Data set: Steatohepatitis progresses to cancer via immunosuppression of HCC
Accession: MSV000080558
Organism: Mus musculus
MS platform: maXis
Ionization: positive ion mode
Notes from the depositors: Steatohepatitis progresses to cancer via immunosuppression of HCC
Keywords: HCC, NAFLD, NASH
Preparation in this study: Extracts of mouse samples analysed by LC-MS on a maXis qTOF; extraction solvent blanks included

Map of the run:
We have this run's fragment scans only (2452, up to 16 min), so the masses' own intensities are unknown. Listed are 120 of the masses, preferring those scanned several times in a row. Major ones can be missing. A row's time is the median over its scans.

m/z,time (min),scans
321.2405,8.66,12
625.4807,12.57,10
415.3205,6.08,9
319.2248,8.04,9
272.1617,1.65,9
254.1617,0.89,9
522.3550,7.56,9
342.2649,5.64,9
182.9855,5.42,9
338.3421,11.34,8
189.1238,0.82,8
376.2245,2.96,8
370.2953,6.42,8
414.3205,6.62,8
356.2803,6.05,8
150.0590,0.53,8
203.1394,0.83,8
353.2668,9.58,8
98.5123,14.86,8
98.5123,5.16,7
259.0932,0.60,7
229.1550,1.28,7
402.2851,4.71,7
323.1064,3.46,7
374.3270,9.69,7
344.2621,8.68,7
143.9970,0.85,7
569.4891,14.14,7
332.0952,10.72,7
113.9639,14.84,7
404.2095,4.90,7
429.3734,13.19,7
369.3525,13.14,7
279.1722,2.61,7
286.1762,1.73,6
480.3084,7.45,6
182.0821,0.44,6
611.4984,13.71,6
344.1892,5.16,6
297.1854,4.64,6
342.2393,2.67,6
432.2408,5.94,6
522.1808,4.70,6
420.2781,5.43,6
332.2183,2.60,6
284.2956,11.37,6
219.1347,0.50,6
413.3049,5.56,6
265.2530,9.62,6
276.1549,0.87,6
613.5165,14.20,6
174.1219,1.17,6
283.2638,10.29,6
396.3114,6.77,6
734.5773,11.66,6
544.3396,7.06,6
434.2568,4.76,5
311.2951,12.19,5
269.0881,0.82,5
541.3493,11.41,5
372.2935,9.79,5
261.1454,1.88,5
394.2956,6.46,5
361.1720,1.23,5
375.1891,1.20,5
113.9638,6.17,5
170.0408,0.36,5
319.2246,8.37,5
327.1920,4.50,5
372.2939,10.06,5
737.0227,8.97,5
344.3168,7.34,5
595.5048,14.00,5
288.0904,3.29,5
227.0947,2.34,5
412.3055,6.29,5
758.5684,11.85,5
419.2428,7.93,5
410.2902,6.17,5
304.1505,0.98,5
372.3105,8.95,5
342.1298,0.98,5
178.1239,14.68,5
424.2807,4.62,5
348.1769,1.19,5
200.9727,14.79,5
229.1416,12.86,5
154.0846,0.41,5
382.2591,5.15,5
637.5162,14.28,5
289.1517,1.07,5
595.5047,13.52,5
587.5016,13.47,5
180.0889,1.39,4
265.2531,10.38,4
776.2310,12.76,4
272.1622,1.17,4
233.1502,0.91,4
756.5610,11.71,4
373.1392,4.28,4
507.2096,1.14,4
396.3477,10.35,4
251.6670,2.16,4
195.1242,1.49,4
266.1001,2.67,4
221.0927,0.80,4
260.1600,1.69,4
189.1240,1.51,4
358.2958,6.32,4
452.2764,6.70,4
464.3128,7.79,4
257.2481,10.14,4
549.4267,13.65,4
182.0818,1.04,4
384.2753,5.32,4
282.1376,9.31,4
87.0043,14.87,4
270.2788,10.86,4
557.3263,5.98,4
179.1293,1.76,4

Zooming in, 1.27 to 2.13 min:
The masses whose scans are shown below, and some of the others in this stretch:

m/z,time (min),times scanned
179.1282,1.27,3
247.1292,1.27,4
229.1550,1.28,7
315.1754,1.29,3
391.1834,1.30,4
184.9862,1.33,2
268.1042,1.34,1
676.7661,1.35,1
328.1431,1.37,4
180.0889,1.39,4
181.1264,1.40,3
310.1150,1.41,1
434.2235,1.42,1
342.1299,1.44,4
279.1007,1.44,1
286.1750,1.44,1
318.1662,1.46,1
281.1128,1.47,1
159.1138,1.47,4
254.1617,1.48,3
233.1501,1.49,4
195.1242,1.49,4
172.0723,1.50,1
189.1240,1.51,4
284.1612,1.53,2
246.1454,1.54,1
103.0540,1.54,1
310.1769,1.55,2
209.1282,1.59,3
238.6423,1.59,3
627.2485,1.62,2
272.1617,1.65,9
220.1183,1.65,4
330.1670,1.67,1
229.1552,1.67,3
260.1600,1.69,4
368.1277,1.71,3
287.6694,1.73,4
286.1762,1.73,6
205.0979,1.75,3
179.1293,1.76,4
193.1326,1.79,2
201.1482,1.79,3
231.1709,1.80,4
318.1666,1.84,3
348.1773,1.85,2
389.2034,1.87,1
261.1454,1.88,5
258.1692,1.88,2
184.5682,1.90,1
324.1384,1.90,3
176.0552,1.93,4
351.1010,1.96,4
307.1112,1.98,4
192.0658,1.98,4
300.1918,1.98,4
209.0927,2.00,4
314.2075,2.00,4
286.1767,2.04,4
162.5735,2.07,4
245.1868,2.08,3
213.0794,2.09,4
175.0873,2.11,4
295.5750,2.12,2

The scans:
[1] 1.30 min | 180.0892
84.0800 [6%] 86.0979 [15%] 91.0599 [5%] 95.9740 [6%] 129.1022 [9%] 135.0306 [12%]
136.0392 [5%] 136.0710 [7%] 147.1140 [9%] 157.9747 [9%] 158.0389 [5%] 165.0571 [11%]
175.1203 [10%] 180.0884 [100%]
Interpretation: Mass differences fit C2H7N to 135.0306. By mass alone: 86.0979 C5H12N+, 84.0800 C5H10N+. Possible markers: 86.0979 (leucine or isoleucine immonium), 84.0800 (lysine or pipecolate immonium).

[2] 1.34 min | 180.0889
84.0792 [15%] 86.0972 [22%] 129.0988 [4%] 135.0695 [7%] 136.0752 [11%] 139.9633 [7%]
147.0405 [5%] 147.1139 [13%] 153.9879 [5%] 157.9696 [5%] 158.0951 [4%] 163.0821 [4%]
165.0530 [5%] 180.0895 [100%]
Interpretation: By mass alone: 86.0972 C5H12N+, 84.0792 C5H10N+. Possible markers: 86.0972 (leucine or isoleucine immonium), 84.0792 (lysine or pipecolate immonium).

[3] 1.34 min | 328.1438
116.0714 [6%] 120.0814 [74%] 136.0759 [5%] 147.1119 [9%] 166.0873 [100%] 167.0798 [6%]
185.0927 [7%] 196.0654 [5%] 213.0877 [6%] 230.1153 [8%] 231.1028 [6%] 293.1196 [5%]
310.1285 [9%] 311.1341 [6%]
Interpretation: By mass alone: 120.0814 C8H10N+, 116.0714 C5H10NO2+. Possible markers: 120.0814 (phenylalanine immonium).

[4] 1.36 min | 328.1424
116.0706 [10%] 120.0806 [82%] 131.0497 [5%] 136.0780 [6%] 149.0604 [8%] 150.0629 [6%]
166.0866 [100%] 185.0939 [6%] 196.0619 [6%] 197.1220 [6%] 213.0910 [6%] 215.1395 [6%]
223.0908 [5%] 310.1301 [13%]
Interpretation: C15H22NO7+; most likely C15H21NO7 as [M+H]+. No structure assigned. A better scan would help confirm this. (p = 0.77).
Assigned peaks:
  m/z 116.0706 C5H10NO2+
  m/z 120.0806 C8H10N+
  m/z 131.0497 C9H7O+ (C6H15NO6 lost)
  m/z 149.0604 C9H9O2+ (C6H13NO5 lost)
  m/z 166.0866 C9H12NO2+ (C6H10O5 lost)
  m/z 196.0619 C9H10NO4+ (C6H12O3 lost)
  m/z 213.0910 C14H13O2+
  m/z 310.1301 C15H20NO6+ (H2O lost)

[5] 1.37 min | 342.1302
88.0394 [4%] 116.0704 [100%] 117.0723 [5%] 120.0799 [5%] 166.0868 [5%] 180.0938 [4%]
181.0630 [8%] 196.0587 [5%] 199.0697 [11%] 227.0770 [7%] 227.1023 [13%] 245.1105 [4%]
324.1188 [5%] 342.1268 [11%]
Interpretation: Ion formula probably C14H20N3O7+. (p = 0.53).
Assigned peaks:
  m/z 116.0704 C5H10NO2+
  m/z 120.0799 C8H10N+
  m/z 166.0868 C9H12NO2+ (C5H8N2O5 lost)
  m/z 199.0697 C8H11N2O4+ (C6H9NO3 lost)
  m/z 227.1023 C10H15N2O4+ (C4H5NO3 lost)
  m/z 324.1188 C14H18N3O6+ (H2O lost)
  m/z 342.1268 C14H20N3O7+ precursor
Possible structures (probability):
  Glu-Asp-Pro, NC(CCC(=O)O)C(=O)NC(CC(=O)O)C(=O)N1CCCC1C(=O)O as [M+H-H2O]+ 9%
  O=C(O)CC(NC(=O)C1CCC(=O)N1)C(=O)N1CCCC1C(=O)O as [M+H]+ (in silico) 3%
  other 88%

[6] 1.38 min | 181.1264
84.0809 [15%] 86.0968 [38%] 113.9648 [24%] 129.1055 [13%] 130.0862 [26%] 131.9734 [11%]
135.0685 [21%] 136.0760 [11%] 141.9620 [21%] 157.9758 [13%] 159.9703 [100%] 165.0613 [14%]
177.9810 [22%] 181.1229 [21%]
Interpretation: Unassigned.

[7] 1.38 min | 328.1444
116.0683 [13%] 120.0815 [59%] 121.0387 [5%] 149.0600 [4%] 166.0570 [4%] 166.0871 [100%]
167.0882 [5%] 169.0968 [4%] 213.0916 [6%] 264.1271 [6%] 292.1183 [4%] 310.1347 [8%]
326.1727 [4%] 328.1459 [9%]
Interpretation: By mass alone: 120.0815 C8H10N+. Possible markers: 120.0815 (phenylalanine immonium).

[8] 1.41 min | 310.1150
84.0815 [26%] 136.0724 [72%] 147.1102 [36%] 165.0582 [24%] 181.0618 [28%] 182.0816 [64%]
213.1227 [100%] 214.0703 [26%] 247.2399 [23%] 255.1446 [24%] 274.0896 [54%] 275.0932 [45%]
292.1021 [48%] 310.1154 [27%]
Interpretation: By mass alone: 84.0815 C5H10N+. Possible markers: 84.0815 (lysine or pipecolate immonium).

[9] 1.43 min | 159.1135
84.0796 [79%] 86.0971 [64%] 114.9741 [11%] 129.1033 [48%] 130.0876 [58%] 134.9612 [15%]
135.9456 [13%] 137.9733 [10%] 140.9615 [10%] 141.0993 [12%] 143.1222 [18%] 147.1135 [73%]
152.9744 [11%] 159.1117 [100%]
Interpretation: C7H15N2O2+; most likely C7H14N2O2 as [M+H]+. No structure assigned. (p = 0.82).
Assigned peaks:
  m/z 84.0796 C5H10N+ (C2H5NO2 lost)
  m/z 86.0971 C5H12N+ (C2H3NO2 lost)
  m/z 129.1033 C6H13N2O+ (CH2O lost)
  m/z 130.0876 C6H12NO2+ (CH3N lost)
  m/z 159.1117 C7H15N2O2+ precursor
Possible structures for C7H14N2O2 [M+H]+ (probability):
  NCCCCCNC(=O)C=O (in silico) 16%
  CC(=O)C(=O)NCCCCN (in silico) 4%
  other 80%

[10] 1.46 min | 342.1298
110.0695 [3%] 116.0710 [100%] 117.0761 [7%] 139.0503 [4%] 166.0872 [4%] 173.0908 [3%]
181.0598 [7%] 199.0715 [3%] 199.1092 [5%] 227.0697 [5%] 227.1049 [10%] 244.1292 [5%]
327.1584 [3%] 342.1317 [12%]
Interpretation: Ion formula probably C14H20N3O7+. (p = 0.53).
Assigned peaks:
  m/z 116.0710 C5H10NO2+
  m/z 166.0872 C9H12NO2+ (C5H8N2O5 lost)
  m/z 181.0598 C8H9N2O3+ (C6H11NO4 lost)
  m/z 199.1092 C9H15N2O3+ (C5H5NO4 lost)
  m/z 244.1292 C10H18N3O4+ (C4H2O3 lost)
  m/z 342.1317 C14H20N3O7+ precursor
Possible structures (probability):
  Glu-Asp-Pro, NC(CCC(=O)O)C(=O)NC(CC(=O)O)C(=O)N1CCCC1C(=O)O as [M+H-H2O]+ 9%
  O=C(O)CC(NC(=O)C1CCC(=O)N1)C(=O)N1CCCC1C(=O)O as [M+H]+ (in silico) 3%
  other 88%

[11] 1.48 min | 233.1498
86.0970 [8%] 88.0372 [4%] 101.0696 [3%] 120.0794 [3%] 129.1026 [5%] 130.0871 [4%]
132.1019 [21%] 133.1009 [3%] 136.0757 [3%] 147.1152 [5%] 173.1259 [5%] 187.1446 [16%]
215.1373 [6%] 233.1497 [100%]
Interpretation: C10H21N2O4+; most likely C10H20N2O4 as [M+H]+. No structure assigned. (p = 0.81).
Assigned peaks:
  m/z 86.0970 C5H12N+ (C5H9NO4 lost)
  m/z 101.0696 C4H9N2O+ (C6H12O3 lost)
  m/z 120.0794 C8H10N+
  m/z 129.1026 C6H13N2O+ (C4H8O3 lost)
  m/z 130.0871 C6H12NO2+ (C4H9NO2 lost)
  m/z 132.1019 C6H14NO2+ (C4H7NO2 lost)
  m/z 136.0757 C8H10NO+
  m/z 187.1446 C9H19N2O2+ (CH2O2 lost)
  m/z 215.1373 C10H19N2O3+ (H2O lost)
  m/z 233.1497 C10H21N2O4+ precursor

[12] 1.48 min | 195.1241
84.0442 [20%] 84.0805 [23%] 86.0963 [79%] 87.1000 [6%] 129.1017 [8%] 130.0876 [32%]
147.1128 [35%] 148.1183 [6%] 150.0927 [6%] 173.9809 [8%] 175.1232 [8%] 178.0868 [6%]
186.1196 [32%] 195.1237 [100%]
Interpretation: By mass alone: 86.0963 C5H12N+, 84.0805 C5H10N+. Possible markers: 86.0963 (leucine or isoleucine immonium), 84.0805 (lysine or pipecolate immonium).

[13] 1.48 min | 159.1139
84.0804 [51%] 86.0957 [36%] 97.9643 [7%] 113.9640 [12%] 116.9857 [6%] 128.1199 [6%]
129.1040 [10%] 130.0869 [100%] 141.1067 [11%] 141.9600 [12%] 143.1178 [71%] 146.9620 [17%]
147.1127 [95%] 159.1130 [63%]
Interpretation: C7H15N2O2+; most likely C7H14N2O2 as [M+H]+. No structure assigned. (p = 0.84).
Assigned peaks:
  m/z 84.0804 C5H10N+ (C2H5NO2 lost)
  m/z 86.0957 C5H12N+ (C2H3NO2 lost)
  m/z 129.1040 C6H13N2O+ (CH2O lost)
  m/z 130.0869 C6H12NO2+ (CH3N lost)
  m/z 159.1130 C7H15N2O2+ precursor
Possible structures for C7H14N2O2 [M+H]+ (probability):
  NCCCCCNC(=O)C=O (in silico) 16%
  CC(=O)C(=O)NCCCCN (in silico) 4%
  other 80%

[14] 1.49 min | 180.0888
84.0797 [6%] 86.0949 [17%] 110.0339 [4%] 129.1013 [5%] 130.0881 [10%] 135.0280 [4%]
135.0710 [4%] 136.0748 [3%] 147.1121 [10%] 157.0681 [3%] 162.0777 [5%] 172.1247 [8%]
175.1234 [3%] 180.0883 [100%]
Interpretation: Mass differences fit H2O to 162.0777. By mass alone: 86.0949 C5H12N+, 84.0797 C5H10N+. Possible markers: 86.0949 (leucine or isoleucine immonium), 84.0797 (lysine or pipecolate immonium).

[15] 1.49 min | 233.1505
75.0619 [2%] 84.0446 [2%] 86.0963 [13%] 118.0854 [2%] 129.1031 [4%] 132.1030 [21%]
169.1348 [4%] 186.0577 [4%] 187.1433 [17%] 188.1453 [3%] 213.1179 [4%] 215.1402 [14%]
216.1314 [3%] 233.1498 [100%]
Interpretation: C10H21N2O4+; most likely C10H20N2O4 as [M+H]+. No structure assigned. (p = 0.84).
Assigned peaks:
  m/z 84.0446 C4H6NO+ (C6H15NO3 lost)
  m/z 86.0963 C5H12N+ (C5H9NO4 lost)
  m/z 118.0854 C5H12NO2+ (C5H9NO2 lost)
  m/z 129.1031 C6H13N2O+ (C4H8O3 lost)
  m/z 132.1030 C6H14NO2+ (C4H7NO2 lost)
  m/z 169.1348 C9H17N2O+ (CH2O2 + H2O lost)
  m/z 187.1433 C9H19N2O2+ (CH2O2 lost)
  m/z 215.1402 C10H19N2O3+ (H2O lost)
  m/z 233.1498 C10H21N2O4+ precursor
Possible structures for C10H20N2O4 [M+H]+ (probability):
  2-[(3-amino-2-hydroxybutanoyl)amino]-4-methylpentanoic acid, CC(C)CC(NC(=O)C(O)C(C)N)C(=O)O 14%
  Threonylleucine, CC(C)CC(NC(=O)C(N)C(C)O)C(=O)O 12%
  Thr-Ile, CCC(C)C(NC(=O)C(N)C(C)O)C(=O)O 4%
  other 70%

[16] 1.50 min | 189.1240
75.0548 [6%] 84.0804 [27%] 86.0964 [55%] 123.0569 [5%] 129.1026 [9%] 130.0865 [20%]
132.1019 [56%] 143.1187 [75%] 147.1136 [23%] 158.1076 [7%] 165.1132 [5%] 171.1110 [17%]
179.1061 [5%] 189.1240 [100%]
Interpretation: Likely Gly-Leu, CC(C)CC(NC(=O)CN)C(=O)O or a close isomer (C8H16N2O3, [M+H]+). (p = 0.76). Likely class: Carboxylic acids and derivatives.
Assigned peaks:
  m/z 75.0548 C2H7N2O+ (C6H10O2 lost)
  m/z 84.0804 C5H10N+ (C3H7NO3 lost)
  m/z 86.0964 C5H12N+ (C3H5NO3 lost)
  m/z 123.0569 C6H7N2O+
  m/z 129.1026 C6H13N2O+ (C2H4O2 lost)
  m/z 130.0865 C6H12NO2+ (C2H5NO lost)
  m/z 132.1019 C6H14NO2+ (C2H3NO lost)
  m/z 143.1187 C7H15N2O+ (CH2O2 lost)
  m/z 147.1136 C6H15N2O2+ (C2H2O lost)
  m/z 189.1240 C8H17N2O3+ precursor

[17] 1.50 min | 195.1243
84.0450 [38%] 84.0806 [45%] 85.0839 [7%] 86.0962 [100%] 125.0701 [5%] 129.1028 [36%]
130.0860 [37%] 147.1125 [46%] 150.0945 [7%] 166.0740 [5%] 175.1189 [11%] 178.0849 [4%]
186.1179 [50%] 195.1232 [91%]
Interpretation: Mass differences fit HF to 175.1189. By mass alone: 86.0962 C5H12N+, 84.0806 C5H10N+, 84.0450 C4H6NO+. Possible markers: 86.0962 (leucine or isoleucine immonium), 84.0806 (lysine or pipecolate immonium), 84.0450 (glutamate or glutamine fragment).

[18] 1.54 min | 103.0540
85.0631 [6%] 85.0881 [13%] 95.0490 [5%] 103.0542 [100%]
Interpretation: Ion formula probably C8H7+. Possibly formed in the source.

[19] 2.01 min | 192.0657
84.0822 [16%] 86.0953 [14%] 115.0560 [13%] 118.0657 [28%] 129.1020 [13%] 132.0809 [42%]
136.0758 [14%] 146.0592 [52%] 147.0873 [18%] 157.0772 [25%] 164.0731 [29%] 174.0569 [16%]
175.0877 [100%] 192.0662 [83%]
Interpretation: Ion formula probably C10H10NO3+.

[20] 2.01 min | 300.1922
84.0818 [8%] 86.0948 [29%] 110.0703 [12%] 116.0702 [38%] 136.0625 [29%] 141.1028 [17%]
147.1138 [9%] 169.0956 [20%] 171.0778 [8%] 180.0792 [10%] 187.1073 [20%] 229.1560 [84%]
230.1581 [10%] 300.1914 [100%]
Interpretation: C14H26N3O4+; most likely C14H25N3O4 as [M+H]+. No structure assigned. (p = 0.81).
Assigned peaks:
  m/z 84.0818 C5H10N+
  m/z 86.0948 C5H12N+
  m/z 110.0703 C5H8N3+ (C9H18O4 lost)
  m/z 116.0702 C5H10NO2+ (C9H16N2O2 lost)
  m/z 141.1028 C7H13N2O+ (C7H13NO3 lost)
  m/z 147.1138 C6H15N2O2+ (C8H11NO2 lost)
  m/z 169.0956 C8H13N2O2+ (C6H13NO2 lost)
  m/z 171.0778 C7H11N2O3+ (C7H15NO lost)
  m/z 187.1073 C8H15N2O3+ (C6H11NO lost)
  m/z 229.1560 C11H21N2O3+ (C3H5NO lost)
  m/z 300.1914 C14H26N3O4+ precursor
Possible structures for C14H25N3O4 [M+H]+ (probability):
  Ala-Pro-Ile, CCC(C)C(NC(=O)C1CCCN1C(=O)C(C)N)C(=O)O 21%
  Ile-Ala-Pro, CCC(C)C(N)C(=O)NC(C)C(=O)N1CCCC1C(=O)O 6%
  Ala-Ile-Pro, CCC(C)C(NC(=O)C(C)N)C(=O)N1CCCC1C(=O)O 5%
  Leu-Ala-Pro, CC(C)CC(N)C(=O)NC(C)C(=O)N1CCCC1C(=O)O 4%
  other 64%

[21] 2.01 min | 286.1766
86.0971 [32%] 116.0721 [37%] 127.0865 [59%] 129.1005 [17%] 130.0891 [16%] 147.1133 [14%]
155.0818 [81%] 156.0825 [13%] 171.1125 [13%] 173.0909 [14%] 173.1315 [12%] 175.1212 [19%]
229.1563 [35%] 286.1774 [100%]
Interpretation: C13H24N3O4+; most likely C13H23N3O4 as [M+H]+. No structure assigned. (p = 0.83).
Assigned peaks:
  m/z 86.0971 C5H12N+
  m/z 116.0721 C5H10NO2+ (C8H14N2O2 lost)
  m/z 127.0865 C6H11N2O+ (C7H13NO3 lost)
  m/z 147.1133 C6H15N2O2+ (C7H9NO2 lost)
  m/z 155.0818 C7H11N2O2+ (C6H13NO2 lost)
  m/z 171.1125 C8H15N2O2+ (C5H9NO2 lost)
  m/z 173.0909 C7H13N2O3+ (C6H11NO lost)
  m/z 229.1563 C11H21N2O3+ (C2H3NO lost)
  m/z 286.1774 C13H24N3O4+ precursor
Possible structures for C13H23N3O4 [M+H]+ (probability):
  CC(C)CC(N)C(=O)NCC(=O)N1CCCC1C(=O)O 14%
  Ile-Gly-Pro, CCC(C)C(N)C(=O)NCC(=O)N1CCCC1C(=O)O 13%
  Gly-Pro-Leu, CC(C)CC(NC(=O)C1CCCN1C(=O)CN)C(=O)O 8%
  Gly-Pro-Ile, CCC(C)C(NC(=O)C1CCCN1C(=O)CN)C(=O)O 8%
  other 57%

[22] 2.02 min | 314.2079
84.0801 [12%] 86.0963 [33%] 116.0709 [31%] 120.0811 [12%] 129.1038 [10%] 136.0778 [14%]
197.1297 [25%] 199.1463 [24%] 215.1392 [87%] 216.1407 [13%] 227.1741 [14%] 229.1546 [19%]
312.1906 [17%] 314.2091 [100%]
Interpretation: Ion formula probably C15H28N3O4+. A better scan would help confirm this. (p = 0.65).
Assigned peaks:
  m/z 84.0801 C5H10N+
  m/z 86.0963 C5H12N+
  m/z 116.0709 C5H10NO2+ (C10H18N2O2 lost)
  m/z 120.0811 C8H10N+ (C7H18N2O4 lost)
  m/z 129.1038 C6H13N2O+ (C9H15NO3 lost)
  m/z 197.1297 C10H17N2O2+ (C5H11NO2 lost)
  m/z 199.1463 C10H19N2O2+ (C5H9NO2 lost)
  m/z 215.1392 C10H19N2O3+ (C5H9NO lost)
  m/z 227.1741 C12H23N2O2+ (C3H5NO2 lost)
  m/z 229.1546 C11H21N2O3+ (C4H7NO lost)
  m/z 314.2091 C15H28N3O4+ precursor

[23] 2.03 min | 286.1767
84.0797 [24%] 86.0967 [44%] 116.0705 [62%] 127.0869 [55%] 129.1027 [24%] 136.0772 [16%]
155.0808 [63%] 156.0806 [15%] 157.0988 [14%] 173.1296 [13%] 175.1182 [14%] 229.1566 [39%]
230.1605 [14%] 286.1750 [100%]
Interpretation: C13H24N3O4+; most likely C13H23N3O4 as [M+H]+. No structure assigned. (p = 0.84).
Assigned peaks:
  m/z 84.0797 C5H10N+
  m/z 86.0967 C5H12N+
  m/z 116.0705 C5H10NO2+ (C8H14N2O2 lost)
  m/z 127.0869 C6H11N2O+ (C7H13NO3 lost)
  m/z 129.1027 C6H13N2O+ (C7H11NO3 lost)
  m/z 136.0772 C8H10NO+ (C5H14N2O3 lost)
  m/z 155.0808 C7H11N2O2+ (C6H13NO2 lost)
  m/z 156.0806 C11H10N+
  m/z 157.0988 C7H13N2O2+ (C6H11NO2 lost)
  m/z 173.1296 C8H17N2O2+ (C5H7NO2 lost)
  m/z 229.1566 C11H21N2O3+ (C2H3NO lost)
  m/z 286.1750 C13H24N3O4+ precursor
Possible structures for C13H23N3O4 [M+H]+ (probability):
  CC(C)CC(N)C(=O)NCC(=O)N1CCCC1C(=O)O 14%
  Ile-Gly-Pro, CCC(C)C(N)C(=O)NCC(=O)N1CCCC1C(=O)O 12%
  Gly-Leu-Pro, CC(C)CC(NC(=O)CN)C(=O)N1CCCC1C(=O)O 9%
  other 65%

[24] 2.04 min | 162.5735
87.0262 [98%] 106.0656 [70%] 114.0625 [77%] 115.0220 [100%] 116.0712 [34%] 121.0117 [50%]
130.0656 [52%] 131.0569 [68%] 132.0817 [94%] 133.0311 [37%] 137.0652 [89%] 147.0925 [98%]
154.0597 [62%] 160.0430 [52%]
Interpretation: No confident match or formula.

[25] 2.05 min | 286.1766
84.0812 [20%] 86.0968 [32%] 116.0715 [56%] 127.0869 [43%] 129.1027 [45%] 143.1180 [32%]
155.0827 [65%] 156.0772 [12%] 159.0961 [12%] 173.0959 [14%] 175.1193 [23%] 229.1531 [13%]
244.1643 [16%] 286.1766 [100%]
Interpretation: C13H24N3O4+; most likely C13H23N3O4 as [M+H]+. No structure assigned. (p = 0.83).
Assigned peaks:
  m/z 84.0812 C5H10N+
  m/z 86.0968 C5H12N+
  m/z 116.0715 C5H10NO2+ (C8H14N2O2 lost)
  m/z 127.0869 C6H11N2O+ (C7H13NO3 lost)
  m/z 129.1027 C6H13N2O+ (C7H11NO3 lost)
  m/z 143.1180 C7H15N2O+ (C6H9NO3 lost)
  m/z 155.0827 C7H11N2O2+ (C6H13NO2 lost)
  m/z 156.0772 C6H10N3O2+ (C7H14O2 lost)
  m/z 173.0959 C12H13O+
  m/z 229.1531 C11H21N2O3+ (C2H3NO lost)
  m/z 244.1643 C11H22N3O3+ (C2H2O lost)
  m/z 286.1766 C13H24N3O4+ precursor
Possible structures for C13H23N3O4 [M+H]+ (probability):
  CC(C)CC(N)C(=O)NCC(=O)N1CCCC1C(=O)O 24%
  Ile-Gly-Pro, CCC(C)C(N)C(=O)NCC(=O)N1CCCC1C(=O)O 13%
  Gly-Leu-Pro, CC(C)CC(NC(=O)CN)C(=O)N1CCCC1C(=O)O 4%
  other 59%

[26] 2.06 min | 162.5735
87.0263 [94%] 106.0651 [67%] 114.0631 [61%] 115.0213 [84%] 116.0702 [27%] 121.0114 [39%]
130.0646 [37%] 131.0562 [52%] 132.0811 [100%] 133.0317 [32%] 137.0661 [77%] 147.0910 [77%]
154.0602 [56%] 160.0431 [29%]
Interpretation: Unknown.

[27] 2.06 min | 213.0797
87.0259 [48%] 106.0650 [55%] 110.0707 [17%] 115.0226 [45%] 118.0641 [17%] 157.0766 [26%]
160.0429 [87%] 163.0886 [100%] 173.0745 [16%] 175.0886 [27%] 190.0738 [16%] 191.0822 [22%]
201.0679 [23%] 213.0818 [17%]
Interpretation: Unassigned.

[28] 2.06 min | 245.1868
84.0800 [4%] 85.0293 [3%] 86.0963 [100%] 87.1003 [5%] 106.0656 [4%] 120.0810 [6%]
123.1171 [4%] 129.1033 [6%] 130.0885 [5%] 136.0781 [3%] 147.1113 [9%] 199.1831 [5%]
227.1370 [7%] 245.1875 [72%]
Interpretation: [M+H]+ of C12H24N2O3; a weak lead is Leucylleucine, CC(C)CC(N)C(=O)NC(CC(C)C)C(=O)O or something close to it. (p = 0.65). Likely class: Carboxylic acids and derivatives.
Assigned peaks:
  m/z 86.0963 C5H12N+ (C7H13NO3 lost)
  m/z 106.0656 C7H8N+
  m/z 120.0810 C8H10N+
  m/z 123.1171 C9H15+ (C3H10N2O3 lost)
  m/z 129.1033 C6H13N2O+ (C6H12O2 lost)
  m/z 147.1113 C6H15N2O2+ (C6H10O lost)
  m/z 245.1875 C12H25N2O3+ precursor
Possible structures for C12H24N2O3 [M+H]+ (probability):
  Leucylleucine, CC(C)CC(N)C(=O)NC(CC(C)C)C(=O)O 11%
  Isoleucylisoleucine, CCC(C)C(N)C(=O)NC(C(=O)O)C(C)CC 6%
  H-Leu-Ile-OH, CCC(C)C(NC(=O)C(N)CC(C)C)C(=O)O 6%
  H-Ile-Leu-OH, CCC(C)C(N)C(=O)NC(CC(C)C)C(=O)O 3%
  other 74%

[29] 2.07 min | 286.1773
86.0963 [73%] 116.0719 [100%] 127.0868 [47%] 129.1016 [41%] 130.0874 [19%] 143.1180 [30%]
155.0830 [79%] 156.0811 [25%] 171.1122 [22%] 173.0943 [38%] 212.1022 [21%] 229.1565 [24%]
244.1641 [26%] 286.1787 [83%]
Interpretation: C13H24N3O4+; most likely C13H23N3O4 as [M+H]+. No structure assigned. (p = 0.77).
Assigned peaks:
  m/z 86.0963 C5H12N+
  m/z 116.0719 C5H10NO2+ (C8H14N2O2 lost)
  m/z 127.0868 C6H11N2O+ (C7H13NO3 lost)
  m/z 129.1016 C6H13N2O+ (C7H11NO3 lost)
  m/z 130.0874 C6H12NO2+ (C7H12N2O2 lost)
  m/z 143.1180 C7H15N2O+ (C6H9NO3 lost)
  m/z 155.0830 C7H11N2O2+ (C6H13NO2 lost)
  m/z 156.0811 C11H10N+
  m/z 171.1122 C8H15N2O2+ (C5H9NO2 lost)
  m/z 212.1022 C9H14N3O3+ (C4H10O lost)
  m/z 229.1565 C11H21N2O3+ (C2H3NO lost)
  m/z 244.1641 C11H22N3O3+ (C2H2O lost)
  m/z 286.1787 C13H24N3O4+ precursor
Possible structures for C13H23N3O4 [M+H]+ (probability):
  CC(C)CC(N)C(=O)NCC(=O)N1CCCC1C(=O)O 38%
  Ile-Gly-Pro, CCC(C)C(N)C(=O)NCC(=O)N1CCCC1C(=O)O 13%
  Gly-Leu-Pro, CC(C)CC(NC(=O)CN)C(=O)N1CCCC1C(=O)O 4%
  other 45%

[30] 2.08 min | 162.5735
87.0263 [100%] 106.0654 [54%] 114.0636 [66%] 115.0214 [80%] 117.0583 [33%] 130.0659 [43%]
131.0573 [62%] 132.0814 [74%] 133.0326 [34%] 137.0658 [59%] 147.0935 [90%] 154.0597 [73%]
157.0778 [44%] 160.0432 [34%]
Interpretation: Unknown.

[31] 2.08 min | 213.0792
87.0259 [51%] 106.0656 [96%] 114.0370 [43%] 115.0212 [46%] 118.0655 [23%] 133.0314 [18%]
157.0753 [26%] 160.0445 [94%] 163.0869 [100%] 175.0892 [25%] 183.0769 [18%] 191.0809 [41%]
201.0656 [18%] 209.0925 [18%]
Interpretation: By mass alone: 118.0655 C8H8N+, 106.0656 C7H8N+.

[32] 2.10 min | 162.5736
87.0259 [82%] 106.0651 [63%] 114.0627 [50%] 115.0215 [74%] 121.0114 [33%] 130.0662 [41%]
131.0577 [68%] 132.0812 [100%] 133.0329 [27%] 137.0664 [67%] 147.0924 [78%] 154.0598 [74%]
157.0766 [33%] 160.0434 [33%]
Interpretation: Unassigned.

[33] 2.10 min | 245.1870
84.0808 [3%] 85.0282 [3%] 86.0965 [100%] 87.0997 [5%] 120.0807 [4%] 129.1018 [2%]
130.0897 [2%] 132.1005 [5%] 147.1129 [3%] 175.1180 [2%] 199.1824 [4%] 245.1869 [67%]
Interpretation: Likely H-Ile-Leu-OH, CCC(C)C(N)C(=O)NC(CC(C)C)C(=O)O or a close isomer (C12H24N2O3, [M+H]+). (p = 0.79). Likely class: Carboxylic acids and derivatives.
Assigned peaks:
  m/z 86.0965 C5H12N+ (C7H13NO3 lost)
  m/z 132.1005 C6H14NO2+ (C6H11NO lost)
  m/z 199.1824 C11H23N2O+ (CH2O2 lost)
  m/z 245.1869 C12H25N2O3+ precursor

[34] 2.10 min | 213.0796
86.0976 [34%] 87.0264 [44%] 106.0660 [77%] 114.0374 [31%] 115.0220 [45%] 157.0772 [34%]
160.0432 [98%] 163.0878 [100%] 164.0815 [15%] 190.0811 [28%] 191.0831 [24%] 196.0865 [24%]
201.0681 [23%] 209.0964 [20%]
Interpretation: By mass alone: 86.0976 C5H12N+. Possible markers: 86.0976 (leucine or isoleucine immonium).

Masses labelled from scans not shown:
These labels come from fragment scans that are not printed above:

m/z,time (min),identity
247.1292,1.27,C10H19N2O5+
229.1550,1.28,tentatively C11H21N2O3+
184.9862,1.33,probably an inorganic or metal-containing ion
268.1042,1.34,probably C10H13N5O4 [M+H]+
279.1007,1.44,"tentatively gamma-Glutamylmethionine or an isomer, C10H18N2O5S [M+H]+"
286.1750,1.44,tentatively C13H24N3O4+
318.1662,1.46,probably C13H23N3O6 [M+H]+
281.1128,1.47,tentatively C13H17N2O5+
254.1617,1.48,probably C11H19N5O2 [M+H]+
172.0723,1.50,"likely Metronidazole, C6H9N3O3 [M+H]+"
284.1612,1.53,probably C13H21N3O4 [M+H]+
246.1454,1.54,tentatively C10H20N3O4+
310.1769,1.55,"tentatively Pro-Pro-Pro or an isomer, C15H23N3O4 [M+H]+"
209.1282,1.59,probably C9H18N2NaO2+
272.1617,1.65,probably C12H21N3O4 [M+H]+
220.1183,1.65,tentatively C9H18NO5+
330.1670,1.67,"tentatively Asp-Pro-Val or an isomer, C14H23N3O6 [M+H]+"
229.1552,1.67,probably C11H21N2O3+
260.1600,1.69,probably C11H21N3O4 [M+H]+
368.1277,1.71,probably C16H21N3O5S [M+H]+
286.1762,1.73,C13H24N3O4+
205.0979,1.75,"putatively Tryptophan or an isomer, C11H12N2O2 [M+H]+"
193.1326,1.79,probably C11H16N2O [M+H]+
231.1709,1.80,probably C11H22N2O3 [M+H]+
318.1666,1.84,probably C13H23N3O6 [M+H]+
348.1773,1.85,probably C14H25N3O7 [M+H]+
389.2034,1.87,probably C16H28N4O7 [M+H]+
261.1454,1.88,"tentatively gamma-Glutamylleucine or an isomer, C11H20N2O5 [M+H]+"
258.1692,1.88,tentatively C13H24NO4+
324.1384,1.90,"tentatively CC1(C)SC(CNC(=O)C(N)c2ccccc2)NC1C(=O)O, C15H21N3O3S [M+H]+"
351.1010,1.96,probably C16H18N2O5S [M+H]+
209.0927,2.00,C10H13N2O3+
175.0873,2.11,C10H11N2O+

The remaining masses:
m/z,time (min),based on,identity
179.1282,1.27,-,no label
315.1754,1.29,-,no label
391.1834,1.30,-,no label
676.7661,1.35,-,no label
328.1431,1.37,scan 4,probably C15H21NO7 [M+H]+
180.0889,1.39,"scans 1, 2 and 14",no label
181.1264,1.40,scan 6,no label
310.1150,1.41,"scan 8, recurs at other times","no label (perhaps background, or a peak's tail)"
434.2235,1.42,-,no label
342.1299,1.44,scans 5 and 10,tentatively C14H20N3O7+
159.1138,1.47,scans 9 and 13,probably C7H14N2O2 [M+H]+
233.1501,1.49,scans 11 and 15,probably C10H20N2O4 [M+H]+
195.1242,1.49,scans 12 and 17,no label
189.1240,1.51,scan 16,"likely Gly-Leu or an isomer, C8H16N2O3 [M+H]+"
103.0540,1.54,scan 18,tentatively C8H7+
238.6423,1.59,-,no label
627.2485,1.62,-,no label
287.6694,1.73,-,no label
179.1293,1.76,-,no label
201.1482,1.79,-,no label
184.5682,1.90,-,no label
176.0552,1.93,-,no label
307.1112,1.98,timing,probably [M+H-NH3]+ of the molecule that gives 324.1384 (tentatively CC1(C)SC(CNC(=O)C(N)c2ccccc2)NC1C(=O)O)
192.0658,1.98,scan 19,tentatively C10H10NO3+
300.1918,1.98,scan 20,probably C14H25N3O4 [M+H]+
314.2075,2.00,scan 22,tentatively C15H28N3O4+
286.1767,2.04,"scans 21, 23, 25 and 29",probably C13H23N3O4 [M+H]+
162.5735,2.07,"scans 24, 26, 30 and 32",no label
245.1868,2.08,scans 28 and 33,"likely H-Ile-Leu-OH or an isomer, C12H24N2O3 [M+H]+"
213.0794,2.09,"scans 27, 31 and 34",no label
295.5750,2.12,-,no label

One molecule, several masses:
- At 1.90 min, 2 masses probably come from one molecule, tentatively CC1(C)SC(CNC(=O)C(N)c2ccccc2)NC1C(=O)O (C15H21N3O3S): 324.1384 [M+H]+ and 307.1112 [M+H-NH3]+.